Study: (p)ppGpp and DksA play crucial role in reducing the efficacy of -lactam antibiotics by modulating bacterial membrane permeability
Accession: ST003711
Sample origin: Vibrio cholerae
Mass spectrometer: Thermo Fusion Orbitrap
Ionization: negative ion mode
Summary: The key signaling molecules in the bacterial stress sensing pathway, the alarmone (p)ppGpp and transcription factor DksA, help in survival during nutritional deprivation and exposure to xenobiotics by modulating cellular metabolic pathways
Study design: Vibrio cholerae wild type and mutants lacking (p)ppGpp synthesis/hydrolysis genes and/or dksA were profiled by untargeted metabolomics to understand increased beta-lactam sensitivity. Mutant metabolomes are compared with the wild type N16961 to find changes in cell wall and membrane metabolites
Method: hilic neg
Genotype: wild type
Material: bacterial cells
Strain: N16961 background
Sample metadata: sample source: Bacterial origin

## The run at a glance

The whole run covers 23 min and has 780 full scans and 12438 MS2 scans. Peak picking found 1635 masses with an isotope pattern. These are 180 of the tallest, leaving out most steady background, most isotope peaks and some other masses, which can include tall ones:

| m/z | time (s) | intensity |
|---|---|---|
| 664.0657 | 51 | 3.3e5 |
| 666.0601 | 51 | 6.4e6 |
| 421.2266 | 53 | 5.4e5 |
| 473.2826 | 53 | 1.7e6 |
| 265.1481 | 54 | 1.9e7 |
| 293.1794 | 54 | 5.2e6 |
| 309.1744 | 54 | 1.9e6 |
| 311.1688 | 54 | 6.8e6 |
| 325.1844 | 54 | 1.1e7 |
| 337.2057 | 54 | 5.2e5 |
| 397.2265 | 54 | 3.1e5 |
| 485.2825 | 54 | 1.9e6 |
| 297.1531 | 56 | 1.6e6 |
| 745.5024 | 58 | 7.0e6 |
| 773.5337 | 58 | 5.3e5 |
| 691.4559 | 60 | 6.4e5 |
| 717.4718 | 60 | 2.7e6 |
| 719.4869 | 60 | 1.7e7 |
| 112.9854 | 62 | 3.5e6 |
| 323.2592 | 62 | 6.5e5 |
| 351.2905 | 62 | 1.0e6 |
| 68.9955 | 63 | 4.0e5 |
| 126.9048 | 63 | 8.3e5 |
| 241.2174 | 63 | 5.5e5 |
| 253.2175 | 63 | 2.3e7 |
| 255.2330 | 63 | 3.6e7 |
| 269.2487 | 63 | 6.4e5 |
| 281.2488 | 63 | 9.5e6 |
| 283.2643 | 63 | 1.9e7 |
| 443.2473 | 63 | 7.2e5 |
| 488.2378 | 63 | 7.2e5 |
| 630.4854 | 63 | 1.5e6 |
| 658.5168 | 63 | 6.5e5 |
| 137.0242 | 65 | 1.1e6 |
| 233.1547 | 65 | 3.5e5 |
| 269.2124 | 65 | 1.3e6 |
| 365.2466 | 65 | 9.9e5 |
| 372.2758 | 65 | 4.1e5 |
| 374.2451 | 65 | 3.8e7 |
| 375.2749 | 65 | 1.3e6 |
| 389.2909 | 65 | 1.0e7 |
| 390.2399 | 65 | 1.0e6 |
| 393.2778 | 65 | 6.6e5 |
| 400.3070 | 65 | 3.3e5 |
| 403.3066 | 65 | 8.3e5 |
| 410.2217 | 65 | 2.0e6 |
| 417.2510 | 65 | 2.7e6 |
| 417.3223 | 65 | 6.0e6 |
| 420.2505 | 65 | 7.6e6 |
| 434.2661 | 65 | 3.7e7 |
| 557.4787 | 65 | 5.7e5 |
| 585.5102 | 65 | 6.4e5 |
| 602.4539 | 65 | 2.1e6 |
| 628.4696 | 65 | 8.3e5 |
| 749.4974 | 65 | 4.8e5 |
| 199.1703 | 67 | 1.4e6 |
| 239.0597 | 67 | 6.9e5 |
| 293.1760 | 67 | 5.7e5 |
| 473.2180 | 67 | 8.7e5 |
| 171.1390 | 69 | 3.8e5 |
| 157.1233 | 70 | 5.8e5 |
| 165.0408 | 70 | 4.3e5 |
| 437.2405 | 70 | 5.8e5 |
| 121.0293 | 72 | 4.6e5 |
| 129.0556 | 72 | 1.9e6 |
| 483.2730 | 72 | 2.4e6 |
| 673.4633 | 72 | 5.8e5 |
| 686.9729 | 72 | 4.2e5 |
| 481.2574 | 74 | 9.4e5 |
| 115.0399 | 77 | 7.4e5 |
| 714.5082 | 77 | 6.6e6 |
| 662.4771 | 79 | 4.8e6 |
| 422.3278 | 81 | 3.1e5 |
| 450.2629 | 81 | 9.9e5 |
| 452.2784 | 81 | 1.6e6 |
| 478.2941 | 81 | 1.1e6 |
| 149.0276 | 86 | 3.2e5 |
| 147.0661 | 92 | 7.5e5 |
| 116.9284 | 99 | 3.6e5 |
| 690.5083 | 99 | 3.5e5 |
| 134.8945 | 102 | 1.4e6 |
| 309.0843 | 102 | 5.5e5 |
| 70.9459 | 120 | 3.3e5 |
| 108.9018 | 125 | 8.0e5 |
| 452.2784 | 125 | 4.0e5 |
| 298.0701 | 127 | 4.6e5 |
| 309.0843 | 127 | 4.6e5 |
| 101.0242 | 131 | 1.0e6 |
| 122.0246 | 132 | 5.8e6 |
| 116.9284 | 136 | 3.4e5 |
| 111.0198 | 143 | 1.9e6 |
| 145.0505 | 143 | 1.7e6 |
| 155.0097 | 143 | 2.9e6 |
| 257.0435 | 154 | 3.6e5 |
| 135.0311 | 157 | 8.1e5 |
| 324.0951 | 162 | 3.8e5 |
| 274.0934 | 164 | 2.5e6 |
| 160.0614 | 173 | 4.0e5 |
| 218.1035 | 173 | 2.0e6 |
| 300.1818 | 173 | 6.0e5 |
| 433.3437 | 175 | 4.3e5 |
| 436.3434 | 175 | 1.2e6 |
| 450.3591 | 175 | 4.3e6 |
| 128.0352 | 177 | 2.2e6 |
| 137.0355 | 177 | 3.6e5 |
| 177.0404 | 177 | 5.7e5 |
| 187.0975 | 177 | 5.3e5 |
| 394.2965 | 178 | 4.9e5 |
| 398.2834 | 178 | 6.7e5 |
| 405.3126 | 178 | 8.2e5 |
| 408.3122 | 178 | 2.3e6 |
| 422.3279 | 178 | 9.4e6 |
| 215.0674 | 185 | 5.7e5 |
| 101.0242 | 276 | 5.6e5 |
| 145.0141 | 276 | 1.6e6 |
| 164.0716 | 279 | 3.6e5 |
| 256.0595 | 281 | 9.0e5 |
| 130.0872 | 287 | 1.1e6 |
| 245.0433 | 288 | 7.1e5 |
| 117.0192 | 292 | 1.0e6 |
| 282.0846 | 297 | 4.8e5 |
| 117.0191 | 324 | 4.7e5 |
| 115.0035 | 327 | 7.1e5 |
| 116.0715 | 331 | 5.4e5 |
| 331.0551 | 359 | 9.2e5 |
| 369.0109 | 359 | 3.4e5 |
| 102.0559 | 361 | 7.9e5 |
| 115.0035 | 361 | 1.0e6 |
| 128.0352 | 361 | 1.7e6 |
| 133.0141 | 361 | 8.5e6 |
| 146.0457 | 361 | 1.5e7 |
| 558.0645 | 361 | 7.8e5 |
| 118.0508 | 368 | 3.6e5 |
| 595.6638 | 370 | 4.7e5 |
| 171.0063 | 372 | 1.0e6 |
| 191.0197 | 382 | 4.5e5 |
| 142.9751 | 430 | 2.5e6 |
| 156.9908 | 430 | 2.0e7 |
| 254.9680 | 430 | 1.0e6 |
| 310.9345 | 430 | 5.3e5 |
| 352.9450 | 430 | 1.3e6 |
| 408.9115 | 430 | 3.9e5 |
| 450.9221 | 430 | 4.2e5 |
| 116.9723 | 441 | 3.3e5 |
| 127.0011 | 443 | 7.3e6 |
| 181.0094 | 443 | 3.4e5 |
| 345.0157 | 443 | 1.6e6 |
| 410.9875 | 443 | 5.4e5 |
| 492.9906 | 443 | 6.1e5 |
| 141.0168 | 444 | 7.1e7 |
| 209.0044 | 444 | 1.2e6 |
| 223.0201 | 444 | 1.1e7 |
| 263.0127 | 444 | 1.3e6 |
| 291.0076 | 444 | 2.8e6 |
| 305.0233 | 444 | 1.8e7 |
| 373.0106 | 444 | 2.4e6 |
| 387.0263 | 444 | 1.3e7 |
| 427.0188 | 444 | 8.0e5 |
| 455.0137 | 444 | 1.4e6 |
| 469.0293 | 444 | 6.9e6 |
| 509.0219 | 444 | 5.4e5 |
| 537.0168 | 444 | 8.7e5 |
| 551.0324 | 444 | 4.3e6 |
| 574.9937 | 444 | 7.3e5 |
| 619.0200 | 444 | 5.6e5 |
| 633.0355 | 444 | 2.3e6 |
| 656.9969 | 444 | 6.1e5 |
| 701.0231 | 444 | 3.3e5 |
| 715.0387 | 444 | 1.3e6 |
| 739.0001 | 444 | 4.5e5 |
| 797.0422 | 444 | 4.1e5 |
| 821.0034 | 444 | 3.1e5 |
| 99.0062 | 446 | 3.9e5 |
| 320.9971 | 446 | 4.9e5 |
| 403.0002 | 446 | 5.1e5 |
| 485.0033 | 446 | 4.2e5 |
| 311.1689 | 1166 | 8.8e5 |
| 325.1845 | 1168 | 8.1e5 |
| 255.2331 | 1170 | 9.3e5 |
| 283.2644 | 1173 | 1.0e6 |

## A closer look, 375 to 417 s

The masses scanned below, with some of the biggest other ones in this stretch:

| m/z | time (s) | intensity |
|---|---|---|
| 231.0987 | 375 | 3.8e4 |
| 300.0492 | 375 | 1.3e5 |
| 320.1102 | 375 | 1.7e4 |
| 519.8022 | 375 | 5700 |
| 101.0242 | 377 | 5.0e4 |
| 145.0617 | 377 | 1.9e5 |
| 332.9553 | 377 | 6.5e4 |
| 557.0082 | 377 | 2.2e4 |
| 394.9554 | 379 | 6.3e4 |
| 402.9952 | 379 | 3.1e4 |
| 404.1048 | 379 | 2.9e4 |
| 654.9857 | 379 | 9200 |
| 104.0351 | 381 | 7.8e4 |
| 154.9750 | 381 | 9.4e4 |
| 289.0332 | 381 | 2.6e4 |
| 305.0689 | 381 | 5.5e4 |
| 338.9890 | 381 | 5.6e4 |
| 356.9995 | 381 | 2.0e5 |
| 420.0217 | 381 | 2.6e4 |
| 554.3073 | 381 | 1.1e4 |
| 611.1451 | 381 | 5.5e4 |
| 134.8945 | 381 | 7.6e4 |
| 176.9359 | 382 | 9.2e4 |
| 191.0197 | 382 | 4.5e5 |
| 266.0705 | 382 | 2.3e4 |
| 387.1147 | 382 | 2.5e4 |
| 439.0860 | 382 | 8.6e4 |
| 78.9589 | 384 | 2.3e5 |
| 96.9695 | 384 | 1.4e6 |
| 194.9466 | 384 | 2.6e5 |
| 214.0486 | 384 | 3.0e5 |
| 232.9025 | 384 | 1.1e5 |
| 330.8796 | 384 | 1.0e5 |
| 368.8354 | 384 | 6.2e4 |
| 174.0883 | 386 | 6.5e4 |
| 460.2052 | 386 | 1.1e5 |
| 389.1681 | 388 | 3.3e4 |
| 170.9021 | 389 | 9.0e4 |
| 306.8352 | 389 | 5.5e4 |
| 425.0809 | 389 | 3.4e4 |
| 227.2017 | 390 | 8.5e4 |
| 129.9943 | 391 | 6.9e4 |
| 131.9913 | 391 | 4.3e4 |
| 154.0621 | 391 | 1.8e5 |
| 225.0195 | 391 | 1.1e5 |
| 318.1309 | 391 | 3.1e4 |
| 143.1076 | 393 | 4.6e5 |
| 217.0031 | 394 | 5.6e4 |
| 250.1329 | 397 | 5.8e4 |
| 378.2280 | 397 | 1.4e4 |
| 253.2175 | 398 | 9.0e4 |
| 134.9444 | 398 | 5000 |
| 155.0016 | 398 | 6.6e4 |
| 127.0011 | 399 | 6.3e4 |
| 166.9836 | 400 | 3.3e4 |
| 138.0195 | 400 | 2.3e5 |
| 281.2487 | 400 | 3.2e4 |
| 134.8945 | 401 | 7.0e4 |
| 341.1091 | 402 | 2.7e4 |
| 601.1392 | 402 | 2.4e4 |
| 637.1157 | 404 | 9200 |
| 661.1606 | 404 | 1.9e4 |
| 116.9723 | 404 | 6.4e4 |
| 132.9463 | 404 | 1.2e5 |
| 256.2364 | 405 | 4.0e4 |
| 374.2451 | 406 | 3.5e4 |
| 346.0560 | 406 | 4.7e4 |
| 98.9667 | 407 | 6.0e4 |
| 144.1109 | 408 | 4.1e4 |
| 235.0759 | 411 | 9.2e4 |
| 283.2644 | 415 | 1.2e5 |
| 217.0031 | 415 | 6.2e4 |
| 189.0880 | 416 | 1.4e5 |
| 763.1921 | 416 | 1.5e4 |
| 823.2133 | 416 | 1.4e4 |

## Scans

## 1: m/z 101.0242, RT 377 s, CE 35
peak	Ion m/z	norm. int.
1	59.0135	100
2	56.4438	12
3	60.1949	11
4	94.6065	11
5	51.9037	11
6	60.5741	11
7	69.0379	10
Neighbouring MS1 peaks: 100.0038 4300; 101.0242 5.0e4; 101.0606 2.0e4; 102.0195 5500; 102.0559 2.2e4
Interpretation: Ion formula C4H5O3-; adduct and structure open.
Peak formulas, by exact mass:
59.0135 = C2H3O2- (loss of C2H2O)

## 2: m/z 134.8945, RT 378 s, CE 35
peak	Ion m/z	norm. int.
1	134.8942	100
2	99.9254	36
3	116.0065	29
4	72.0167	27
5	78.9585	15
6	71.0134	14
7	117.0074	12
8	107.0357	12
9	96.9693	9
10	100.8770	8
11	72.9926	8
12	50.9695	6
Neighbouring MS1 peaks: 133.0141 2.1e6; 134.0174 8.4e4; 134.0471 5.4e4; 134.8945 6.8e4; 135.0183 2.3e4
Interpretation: Reads as inorganic or metal-containing ion. This scan alone may not settle the call.

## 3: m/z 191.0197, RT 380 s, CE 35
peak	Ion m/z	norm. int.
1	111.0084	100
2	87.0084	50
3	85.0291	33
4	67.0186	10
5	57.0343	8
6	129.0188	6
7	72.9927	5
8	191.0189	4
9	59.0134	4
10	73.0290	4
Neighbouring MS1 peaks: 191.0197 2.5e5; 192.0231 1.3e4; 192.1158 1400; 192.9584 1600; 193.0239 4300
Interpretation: Citric acid, C6H8O7, [M-H]-, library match (level 2). SMILES O=C(O)CC(O)(CC(=O)O)C(=O)O.
Peak formulas, by exact mass:
57.0343 = C3H5O-
59.0134 = C2H3O2- acetate or sugar cross-ring ion
67.0186 = C4H3O-
85.0291 = C4H5O2-
87.0084 = C3H3O3-
111.0084 = C5H3O3- (loss of CH4O4)
129.0188 = C5H5O4- (loss of CH2O3)
191.0189 = C6H7O7- precursor

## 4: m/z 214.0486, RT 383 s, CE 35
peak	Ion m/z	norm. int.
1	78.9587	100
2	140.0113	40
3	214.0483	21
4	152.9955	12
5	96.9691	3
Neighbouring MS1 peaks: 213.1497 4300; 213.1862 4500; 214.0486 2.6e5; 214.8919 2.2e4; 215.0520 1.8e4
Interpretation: Ion formula C5H13NO6P-; adduct and structure open.
Peak formulas, by exact mass:
78.9587 = O3P-
140.0113 = C2H7NO4P- (loss of C3H6O2)
152.9955 = C3H6O5P- (loss of C2H7NO)
214.0483 = C5H13NO6P- precursor

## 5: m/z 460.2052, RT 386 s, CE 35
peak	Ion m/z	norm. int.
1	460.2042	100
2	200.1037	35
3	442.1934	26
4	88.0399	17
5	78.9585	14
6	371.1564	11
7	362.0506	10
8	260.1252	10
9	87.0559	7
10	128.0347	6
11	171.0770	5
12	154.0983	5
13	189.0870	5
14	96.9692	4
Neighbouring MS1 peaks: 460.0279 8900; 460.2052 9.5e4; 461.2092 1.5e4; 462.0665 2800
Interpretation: Likely formula C18H31N5O9 ([M-H]-, ion C18H30N5O9-).
Peak formulas, by exact mass:
87.0559 = C3H7N2O-
88.0399 = C3H6NO2-
128.0347 = C5H6NO3-
154.0983 = C7H12N3O-
171.0770 = C7H11N2O3-
189.0870 = C7H13N2O4-
200.1037 = C8H14N3O3-
260.1252 = C10H18N3O5-
371.1564 = C15H23N4O7- (loss of C3H7NO2)
442.1934 = C18H28N5O8- (loss of H2O)
460.2042 = C18H30N5O9- precursor
Chance of each structure for C18H31N5O9 [M-H]-:
0.34 Ala-gamma-Glu-meso-Dap-Ala, CC(N)C(=O)NC(CCC(=O)NC(CCCC(N)C(=O)O)C(=O)NC(C)C(=O)O)C(=O)O
0.66 not listed

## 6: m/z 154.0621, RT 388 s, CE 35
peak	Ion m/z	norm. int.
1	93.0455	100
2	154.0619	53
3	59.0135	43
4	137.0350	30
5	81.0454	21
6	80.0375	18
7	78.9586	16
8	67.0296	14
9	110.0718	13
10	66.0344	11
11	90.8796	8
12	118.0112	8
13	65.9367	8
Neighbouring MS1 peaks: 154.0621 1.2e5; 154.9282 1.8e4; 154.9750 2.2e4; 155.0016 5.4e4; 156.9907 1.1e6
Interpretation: Formula C6H9N3O2, ion [M-H]-. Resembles histidine ([nH]1cncc1CC(N)C(=O)O) but not peak for peak; possibly an isomer.
Peak formulas, by exact mass:
66.0344 = C4H4N- (loss of C2H4N2O2)
67.0296 = C3H3N2- (loss of C3H5NO2)
80.0375 = C4H4N2-•
81.0454 = C4H5N2- (loss of C2H3NO2)
93.0455 = C5H5N2- (loss of CH3NO2)
110.0718 = C5H8N3- (loss of CO2)
137.0350 = C6H5N2O2- (loss of NH3)
154.0619 = C6H8N3O2- precursor

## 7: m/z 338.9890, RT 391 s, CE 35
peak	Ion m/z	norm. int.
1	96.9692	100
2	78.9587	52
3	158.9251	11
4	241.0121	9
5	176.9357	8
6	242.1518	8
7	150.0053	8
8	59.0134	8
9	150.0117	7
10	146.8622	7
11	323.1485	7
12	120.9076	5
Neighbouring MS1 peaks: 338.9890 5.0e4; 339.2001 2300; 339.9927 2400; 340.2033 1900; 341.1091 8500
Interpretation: Likely formula C6H14O12P2 ([M-H]-, ion C6H13O12P2-).
Peak formulas, by exact mass:
59.0134 = C2H3O2-
78.9587 = O3P-
96.9692 = H2O4P-
241.0121 = C6H10O8P- (loss of H3PO4)

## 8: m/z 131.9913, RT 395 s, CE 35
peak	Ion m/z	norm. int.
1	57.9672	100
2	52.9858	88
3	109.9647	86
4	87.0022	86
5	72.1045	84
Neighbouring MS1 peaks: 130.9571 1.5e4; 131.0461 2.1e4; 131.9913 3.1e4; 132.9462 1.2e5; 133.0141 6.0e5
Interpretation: Reads as inorganic or metal-containing ion.

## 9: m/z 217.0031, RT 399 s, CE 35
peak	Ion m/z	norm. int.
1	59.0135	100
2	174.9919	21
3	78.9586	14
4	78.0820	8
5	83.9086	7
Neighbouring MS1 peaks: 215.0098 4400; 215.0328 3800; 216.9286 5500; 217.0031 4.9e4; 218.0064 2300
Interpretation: Reads as inorganic or metal-containing ion. This scan alone may not settle the call.

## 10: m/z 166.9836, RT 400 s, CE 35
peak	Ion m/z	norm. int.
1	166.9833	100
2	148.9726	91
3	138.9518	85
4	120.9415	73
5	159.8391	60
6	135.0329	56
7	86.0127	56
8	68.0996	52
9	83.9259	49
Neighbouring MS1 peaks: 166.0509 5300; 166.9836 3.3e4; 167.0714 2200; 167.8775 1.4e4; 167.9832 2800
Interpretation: Reads as inorganic or metal-containing ion.

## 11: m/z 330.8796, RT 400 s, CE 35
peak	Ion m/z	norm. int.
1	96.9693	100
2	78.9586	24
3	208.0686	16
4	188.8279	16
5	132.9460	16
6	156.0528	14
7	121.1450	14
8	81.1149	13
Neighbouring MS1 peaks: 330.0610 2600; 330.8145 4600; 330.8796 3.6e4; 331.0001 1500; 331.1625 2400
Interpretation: Reads as inorganic or metal-containing ion.

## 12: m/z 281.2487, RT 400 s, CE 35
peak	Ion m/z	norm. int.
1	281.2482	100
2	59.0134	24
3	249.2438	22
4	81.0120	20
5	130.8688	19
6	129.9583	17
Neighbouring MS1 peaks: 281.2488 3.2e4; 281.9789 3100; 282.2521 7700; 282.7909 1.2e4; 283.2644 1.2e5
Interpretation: Best ion formula, uncertain: C18H33O2-.

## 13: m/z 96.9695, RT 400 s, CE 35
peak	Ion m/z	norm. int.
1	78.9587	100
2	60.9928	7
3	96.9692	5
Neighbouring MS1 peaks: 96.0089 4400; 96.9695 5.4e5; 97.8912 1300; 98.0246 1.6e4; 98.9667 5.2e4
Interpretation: Ion formula H2O4P-; adduct and structure open. May be an in-source fragment.
Peak formulas, by exact mass:
78.9587 = O3P- (loss of H2O)
96.9692 = H2O4P- precursor

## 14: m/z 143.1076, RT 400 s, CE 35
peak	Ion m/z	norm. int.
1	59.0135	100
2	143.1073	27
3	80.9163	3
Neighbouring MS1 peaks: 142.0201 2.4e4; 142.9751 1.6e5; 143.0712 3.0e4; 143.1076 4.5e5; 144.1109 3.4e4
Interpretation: Likely formula C8H16O2 ([M-H]-, ion C8H15O2-).
Peak formulas, by exact mass:
59.0135 = C2H3O2- (loss of C6H12)
143.1073 = C8H15O2- precursor
Chance of each structure for C8H16O2 [M-H]-:
0.27 octanoate, CCCCCCCC(=O)O
0.06 Hexyl acetate, CCCCCCOC(C)=O
0.67 not listed

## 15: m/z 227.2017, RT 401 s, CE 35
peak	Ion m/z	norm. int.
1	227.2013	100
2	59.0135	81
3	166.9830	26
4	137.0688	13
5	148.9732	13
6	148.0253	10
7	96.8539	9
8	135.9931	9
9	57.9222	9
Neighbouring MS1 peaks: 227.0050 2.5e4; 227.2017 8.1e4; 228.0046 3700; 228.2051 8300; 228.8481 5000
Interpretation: Ion formula C14H27O2-; adduct and structure open. This scan alone may not settle the call.

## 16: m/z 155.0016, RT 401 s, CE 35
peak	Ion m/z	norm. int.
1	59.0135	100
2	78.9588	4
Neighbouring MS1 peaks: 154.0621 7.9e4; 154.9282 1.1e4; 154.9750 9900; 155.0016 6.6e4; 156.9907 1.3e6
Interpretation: Best ion formula, uncertain: C3H7O5S-. The call may need more than this one scan.
Peak formulas, by exact mass:
59.0135 = C2H3O2- (loss of CH4O3S)
Chance of each structure for C3H8O5S [M-H]-:
0.45 LLQ, O=S(=O)(O)CC(O)CO
0.03 2,2-dihydroxypropane-1-sulfonic acid, CC(O)(O)CS(=O)(=O)O
0.52 not listed

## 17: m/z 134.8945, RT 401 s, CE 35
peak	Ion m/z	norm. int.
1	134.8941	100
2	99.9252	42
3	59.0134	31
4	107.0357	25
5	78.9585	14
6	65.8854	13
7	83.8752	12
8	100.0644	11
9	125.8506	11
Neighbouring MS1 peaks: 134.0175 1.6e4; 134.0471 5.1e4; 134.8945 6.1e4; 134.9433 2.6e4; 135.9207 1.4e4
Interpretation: Reads as inorganic or metal-containing ion. This scan alone may not settle the call. The spectrum may be mixed.

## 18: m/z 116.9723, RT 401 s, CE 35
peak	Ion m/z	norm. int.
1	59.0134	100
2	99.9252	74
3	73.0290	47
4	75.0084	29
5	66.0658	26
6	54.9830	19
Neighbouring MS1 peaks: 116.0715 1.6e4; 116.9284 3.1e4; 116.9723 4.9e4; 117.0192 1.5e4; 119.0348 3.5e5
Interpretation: No confident match or formula. The spectrum may be mixed.

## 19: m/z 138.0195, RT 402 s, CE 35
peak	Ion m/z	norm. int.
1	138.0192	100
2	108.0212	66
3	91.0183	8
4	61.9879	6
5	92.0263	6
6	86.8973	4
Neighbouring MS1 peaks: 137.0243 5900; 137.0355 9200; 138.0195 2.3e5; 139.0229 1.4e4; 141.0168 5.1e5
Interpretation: Likely formula C6H5NO3 ([M-H]-, ion C6H4NO3-).

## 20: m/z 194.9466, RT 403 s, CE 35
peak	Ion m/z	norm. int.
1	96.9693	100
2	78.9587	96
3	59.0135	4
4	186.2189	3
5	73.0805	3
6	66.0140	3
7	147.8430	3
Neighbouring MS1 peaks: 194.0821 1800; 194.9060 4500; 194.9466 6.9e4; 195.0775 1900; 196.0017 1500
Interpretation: Reads as salt cluster ion (C2H5O6PK-).

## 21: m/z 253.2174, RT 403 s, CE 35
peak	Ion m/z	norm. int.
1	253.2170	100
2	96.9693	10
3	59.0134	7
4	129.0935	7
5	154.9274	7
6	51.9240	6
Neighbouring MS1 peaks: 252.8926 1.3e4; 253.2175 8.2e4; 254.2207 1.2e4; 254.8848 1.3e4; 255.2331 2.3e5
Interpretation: Best ion formula, uncertain: C16H29O2-. This scan alone may not settle the call.

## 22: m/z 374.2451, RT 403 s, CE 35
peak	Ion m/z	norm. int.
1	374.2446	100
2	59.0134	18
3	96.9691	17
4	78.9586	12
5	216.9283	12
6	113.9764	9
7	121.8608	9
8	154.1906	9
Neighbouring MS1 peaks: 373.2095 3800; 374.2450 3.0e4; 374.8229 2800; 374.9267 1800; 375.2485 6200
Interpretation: Best ion formula, uncertain: C21H32N3O3-. Another ion of the same compound would help confirm this.

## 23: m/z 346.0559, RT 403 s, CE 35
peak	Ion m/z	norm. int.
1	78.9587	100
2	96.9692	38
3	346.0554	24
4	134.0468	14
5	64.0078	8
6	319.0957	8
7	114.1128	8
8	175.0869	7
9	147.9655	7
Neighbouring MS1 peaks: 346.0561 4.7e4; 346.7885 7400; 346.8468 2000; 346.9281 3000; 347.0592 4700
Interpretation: [M-H]- of C10H14N5O7P, probably adenosine 5'-monophosphate, Nc1ncnc2c1ncn2C1OC(COP(=O)(O)O)C(O)C1O.
Peak formulas, by exact mass:
78.9587 = O3P- metaphosphate
96.9692 = H2O4P- dihydrogen phosphate
134.0468 = C5H4N5- deprotonated adenine
346.0554 = C10H13N5O7P- precursor
Chance of each structure for C10H14N5O7P [M-H]-:
0.83 adenosine 5'-monophosphate, Nc1ncnc2c1ncn2C1OC(COP(=O)(O)O)C(O)C1O
0.17 not listed

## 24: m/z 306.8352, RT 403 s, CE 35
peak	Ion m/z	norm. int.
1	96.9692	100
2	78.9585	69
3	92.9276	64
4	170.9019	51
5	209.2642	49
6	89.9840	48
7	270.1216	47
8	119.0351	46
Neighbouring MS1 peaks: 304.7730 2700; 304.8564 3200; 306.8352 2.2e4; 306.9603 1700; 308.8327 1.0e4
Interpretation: Reads as inorganic or metal-containing ion.

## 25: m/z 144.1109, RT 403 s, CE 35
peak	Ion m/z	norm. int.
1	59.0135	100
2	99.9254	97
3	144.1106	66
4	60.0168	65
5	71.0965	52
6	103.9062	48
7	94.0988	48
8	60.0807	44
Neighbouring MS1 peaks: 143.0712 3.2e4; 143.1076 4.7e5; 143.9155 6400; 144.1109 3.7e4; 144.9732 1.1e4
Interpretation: Ion formula C8H15O2-; adduct and structure open. The selected precursor is its M+1 isotope peak.

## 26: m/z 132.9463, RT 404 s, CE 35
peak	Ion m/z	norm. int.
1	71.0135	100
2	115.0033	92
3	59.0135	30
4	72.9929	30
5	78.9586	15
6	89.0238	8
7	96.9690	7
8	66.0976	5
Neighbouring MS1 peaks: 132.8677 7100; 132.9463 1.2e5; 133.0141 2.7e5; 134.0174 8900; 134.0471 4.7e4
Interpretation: No confident match or formula. The spectrum may be mixed.

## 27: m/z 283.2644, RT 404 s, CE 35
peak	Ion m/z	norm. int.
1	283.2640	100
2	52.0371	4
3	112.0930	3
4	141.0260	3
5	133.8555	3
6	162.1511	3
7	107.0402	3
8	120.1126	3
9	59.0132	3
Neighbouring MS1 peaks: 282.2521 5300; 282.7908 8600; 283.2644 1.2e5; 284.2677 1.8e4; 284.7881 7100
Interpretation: Best ion formula, uncertain: C18H35O2-.

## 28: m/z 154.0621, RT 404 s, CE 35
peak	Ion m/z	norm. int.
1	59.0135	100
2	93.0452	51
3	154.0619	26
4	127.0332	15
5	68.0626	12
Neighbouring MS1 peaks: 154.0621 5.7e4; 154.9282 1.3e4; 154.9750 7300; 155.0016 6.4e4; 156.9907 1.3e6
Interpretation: Likely formula C6H9N3O2 ([M-H]-, ion C6H8N3O2-).
Peak formulas, by exact mass:
59.0135 = C2H3O2- (loss of C4H5N3)
93.0452 = C5H5N2- (loss of CH3NO2)
154.0619 = C6H8N3O2- precursor
Chance of each structure for C6H9N3O2 [M-H]-:
0.13 3-amino-3-(1H-imidazol-5-yl)propanoic acid, NC(CC(=O)O)c1cnc[nH]1
0.12 histidine, NC(Cc1c[nH]cn1)C(=O)O
0.75 not listed

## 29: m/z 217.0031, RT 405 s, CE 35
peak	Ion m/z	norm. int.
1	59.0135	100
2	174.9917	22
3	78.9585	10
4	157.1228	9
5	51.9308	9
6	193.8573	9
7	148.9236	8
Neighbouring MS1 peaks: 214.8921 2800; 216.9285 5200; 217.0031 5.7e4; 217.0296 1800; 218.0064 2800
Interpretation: Reads as inorganic or metal-containing ion. This scan alone may not settle the call.

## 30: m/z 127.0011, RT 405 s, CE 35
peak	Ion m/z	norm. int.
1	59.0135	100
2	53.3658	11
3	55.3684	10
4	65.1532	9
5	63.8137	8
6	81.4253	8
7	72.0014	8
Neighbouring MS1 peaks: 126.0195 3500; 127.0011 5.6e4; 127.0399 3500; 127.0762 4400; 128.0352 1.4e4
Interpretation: Best ion formula, uncertain: C3H4NaO4-. Another ion of the same compound would help confirm this.
Peak formulas, by exact mass:
59.0135 = C2H3O2- (loss of CHNaO2)

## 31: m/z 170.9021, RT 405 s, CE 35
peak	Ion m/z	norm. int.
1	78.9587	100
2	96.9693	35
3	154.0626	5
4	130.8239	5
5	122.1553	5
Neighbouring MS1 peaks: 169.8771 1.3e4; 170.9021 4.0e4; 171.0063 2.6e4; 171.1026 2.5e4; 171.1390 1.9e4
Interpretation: Reads as inorganic or metal-containing ion. The spectrum may be mixed.

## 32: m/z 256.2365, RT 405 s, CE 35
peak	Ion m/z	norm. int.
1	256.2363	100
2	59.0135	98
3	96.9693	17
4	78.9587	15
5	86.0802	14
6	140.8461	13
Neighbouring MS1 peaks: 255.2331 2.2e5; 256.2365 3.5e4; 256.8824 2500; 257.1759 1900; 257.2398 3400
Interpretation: Ion formula C16H31O2-; adduct and structure open. The selected precursor is its M+1 isotope peak.

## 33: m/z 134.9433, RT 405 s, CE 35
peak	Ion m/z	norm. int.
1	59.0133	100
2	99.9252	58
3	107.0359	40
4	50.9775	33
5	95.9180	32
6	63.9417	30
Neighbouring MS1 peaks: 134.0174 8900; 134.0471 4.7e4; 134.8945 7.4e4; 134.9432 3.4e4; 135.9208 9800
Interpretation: Reads as inorganic or metal-containing ion. This scan alone may not settle the call. The spectrum may be mixed.

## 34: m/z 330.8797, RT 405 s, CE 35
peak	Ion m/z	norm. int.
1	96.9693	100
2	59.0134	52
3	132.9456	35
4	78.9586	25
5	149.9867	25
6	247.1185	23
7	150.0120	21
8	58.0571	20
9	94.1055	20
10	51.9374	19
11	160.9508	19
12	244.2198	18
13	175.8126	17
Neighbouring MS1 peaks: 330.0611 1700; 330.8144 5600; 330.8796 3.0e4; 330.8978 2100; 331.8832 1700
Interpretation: Reads as inorganic or metal-containing ion. This scan alone may not settle the call.

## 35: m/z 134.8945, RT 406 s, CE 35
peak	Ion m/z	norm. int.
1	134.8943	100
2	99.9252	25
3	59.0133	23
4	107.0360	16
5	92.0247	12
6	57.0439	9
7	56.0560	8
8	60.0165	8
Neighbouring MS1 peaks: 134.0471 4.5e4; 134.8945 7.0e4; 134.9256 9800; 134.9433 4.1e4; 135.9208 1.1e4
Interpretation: Reads as inorganic or metal-containing ion. This scan alone may not settle the call. The spectrum may be mixed.

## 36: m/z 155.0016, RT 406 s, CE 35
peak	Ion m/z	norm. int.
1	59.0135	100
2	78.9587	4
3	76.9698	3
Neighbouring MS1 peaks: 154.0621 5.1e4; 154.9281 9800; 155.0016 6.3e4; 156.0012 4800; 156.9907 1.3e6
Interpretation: Best ion formula, uncertain: C3H7O5S-. The call may need more than this one scan.
Peak formulas, by exact mass:
59.0135 = C2H3O2- (loss of CH4O3S)
Chance of each structure for C3H8O5S [M-H]-:
0.45 LLQ, O=S(=O)(O)CC(O)CO
0.03 2,2-dihydroxypropane-1-sulfonic acid, CC(O)(O)CS(=O)(=O)O
0.52 not listed

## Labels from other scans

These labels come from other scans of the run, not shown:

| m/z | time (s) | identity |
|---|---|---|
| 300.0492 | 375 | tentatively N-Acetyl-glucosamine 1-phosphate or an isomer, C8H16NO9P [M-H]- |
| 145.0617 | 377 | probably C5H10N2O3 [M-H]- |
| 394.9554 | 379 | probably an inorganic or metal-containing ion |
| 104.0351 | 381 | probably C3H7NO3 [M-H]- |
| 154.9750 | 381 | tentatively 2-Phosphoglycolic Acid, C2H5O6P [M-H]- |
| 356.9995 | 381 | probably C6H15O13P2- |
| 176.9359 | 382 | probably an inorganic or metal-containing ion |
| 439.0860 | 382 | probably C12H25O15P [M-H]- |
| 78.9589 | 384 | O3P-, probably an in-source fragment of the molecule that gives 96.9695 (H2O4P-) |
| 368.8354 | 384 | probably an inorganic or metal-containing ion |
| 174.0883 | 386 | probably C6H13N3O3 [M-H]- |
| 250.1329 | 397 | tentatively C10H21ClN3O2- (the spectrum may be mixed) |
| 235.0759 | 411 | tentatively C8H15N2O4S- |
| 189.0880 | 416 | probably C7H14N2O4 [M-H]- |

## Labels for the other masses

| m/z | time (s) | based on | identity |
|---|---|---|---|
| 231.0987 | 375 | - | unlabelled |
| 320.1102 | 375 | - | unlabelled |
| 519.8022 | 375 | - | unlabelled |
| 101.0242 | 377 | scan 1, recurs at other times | C4H5O3- (perhaps background, or a peak's tail) |
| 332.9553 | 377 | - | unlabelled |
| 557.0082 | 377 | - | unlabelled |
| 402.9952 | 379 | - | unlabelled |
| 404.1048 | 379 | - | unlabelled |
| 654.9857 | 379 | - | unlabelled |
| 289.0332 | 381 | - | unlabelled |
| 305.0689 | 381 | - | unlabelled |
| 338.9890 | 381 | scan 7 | probably C6H14O12P2 [M-H]- |
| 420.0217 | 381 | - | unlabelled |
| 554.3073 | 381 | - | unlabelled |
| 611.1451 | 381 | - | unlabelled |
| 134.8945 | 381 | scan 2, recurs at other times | probably an inorganic or metal-containing ion (perhaps background, or a peak's tail) |
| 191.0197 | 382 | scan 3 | putatively Citric acid, C6H8O7 [M-H]- |
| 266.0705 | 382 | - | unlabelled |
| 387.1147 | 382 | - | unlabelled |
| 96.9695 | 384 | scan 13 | probably H2O4P- |
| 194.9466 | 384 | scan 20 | probably a salt cluster ion |
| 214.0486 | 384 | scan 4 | C5H13NO6P- |
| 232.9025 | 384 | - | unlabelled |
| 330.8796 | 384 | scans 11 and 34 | probably an inorganic or metal-containing ion |
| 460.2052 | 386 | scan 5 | probably C18H31N5O9 [M-H]- |
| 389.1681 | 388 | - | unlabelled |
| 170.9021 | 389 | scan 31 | probably an inorganic or metal-containing ion |
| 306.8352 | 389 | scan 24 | probably an inorganic or metal-containing ion |
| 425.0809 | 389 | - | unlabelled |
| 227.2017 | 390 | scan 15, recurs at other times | probably C14H27O2- (perhaps background, or a peak's tail) |
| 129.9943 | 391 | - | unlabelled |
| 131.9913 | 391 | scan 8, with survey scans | probably an isotope peak of 129.9943 |
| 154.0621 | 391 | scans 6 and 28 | tentatively histidine or an isomer, C6H9N3O2 [M-H]- |
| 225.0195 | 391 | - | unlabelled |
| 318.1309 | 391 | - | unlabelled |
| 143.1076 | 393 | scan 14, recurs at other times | probably C8H16O2 [M-H]- (perhaps background, or a peak's tail) |
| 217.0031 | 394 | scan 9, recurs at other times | probably an inorganic or metal-containing ion (perhaps background, or a peak's tail) |
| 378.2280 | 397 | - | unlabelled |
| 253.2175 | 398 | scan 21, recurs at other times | tentatively C16H29O2- (perhaps background, or a peak's tail) |
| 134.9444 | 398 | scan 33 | probably an inorganic or metal-containing ion |
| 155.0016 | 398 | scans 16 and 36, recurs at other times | tentatively C3H7O5S- (perhaps background, or a peak's tail) |
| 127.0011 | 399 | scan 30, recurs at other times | tentatively C3H4NaO4- (perhaps background, or a peak's tail) |
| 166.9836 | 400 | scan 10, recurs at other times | probably an inorganic or metal-containing ion (perhaps background, or a peak's tail) |
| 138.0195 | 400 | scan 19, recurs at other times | probably C6H5NO3 [M-H]- (perhaps background, or a peak's tail) |
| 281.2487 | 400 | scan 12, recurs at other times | tentatively C18H33O2- (perhaps background, or a peak's tail) |
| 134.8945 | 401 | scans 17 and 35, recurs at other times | probably an inorganic or metal-containing ion (perhaps background, or a peak's tail) |
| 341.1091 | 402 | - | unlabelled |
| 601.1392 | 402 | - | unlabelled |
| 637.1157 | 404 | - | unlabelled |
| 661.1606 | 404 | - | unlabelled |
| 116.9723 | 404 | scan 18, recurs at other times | unlabelled (perhaps background, or a peak's tail) |
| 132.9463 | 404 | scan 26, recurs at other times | unlabelled (perhaps background, or a peak's tail) |
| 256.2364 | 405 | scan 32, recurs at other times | perhaps an isotope peak of C16H31O2- (perhaps background, or a peak's tail) |
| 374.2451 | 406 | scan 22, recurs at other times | tentatively C21H32N3O3- (perhaps background, or a peak's tail) |
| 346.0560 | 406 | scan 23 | likely adenosine 5'-monophosphate, C10H14N5O7P [M-H]- |
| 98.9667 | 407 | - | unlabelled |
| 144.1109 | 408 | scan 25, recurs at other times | perhaps an isotope peak of C8H15O2- (perhaps background, or a peak's tail) |
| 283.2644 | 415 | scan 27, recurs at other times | tentatively C18H35O2- (perhaps background, or a peak's tail) |
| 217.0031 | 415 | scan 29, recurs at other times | probably an inorganic or metal-containing ion (perhaps background, or a peak's tail) |
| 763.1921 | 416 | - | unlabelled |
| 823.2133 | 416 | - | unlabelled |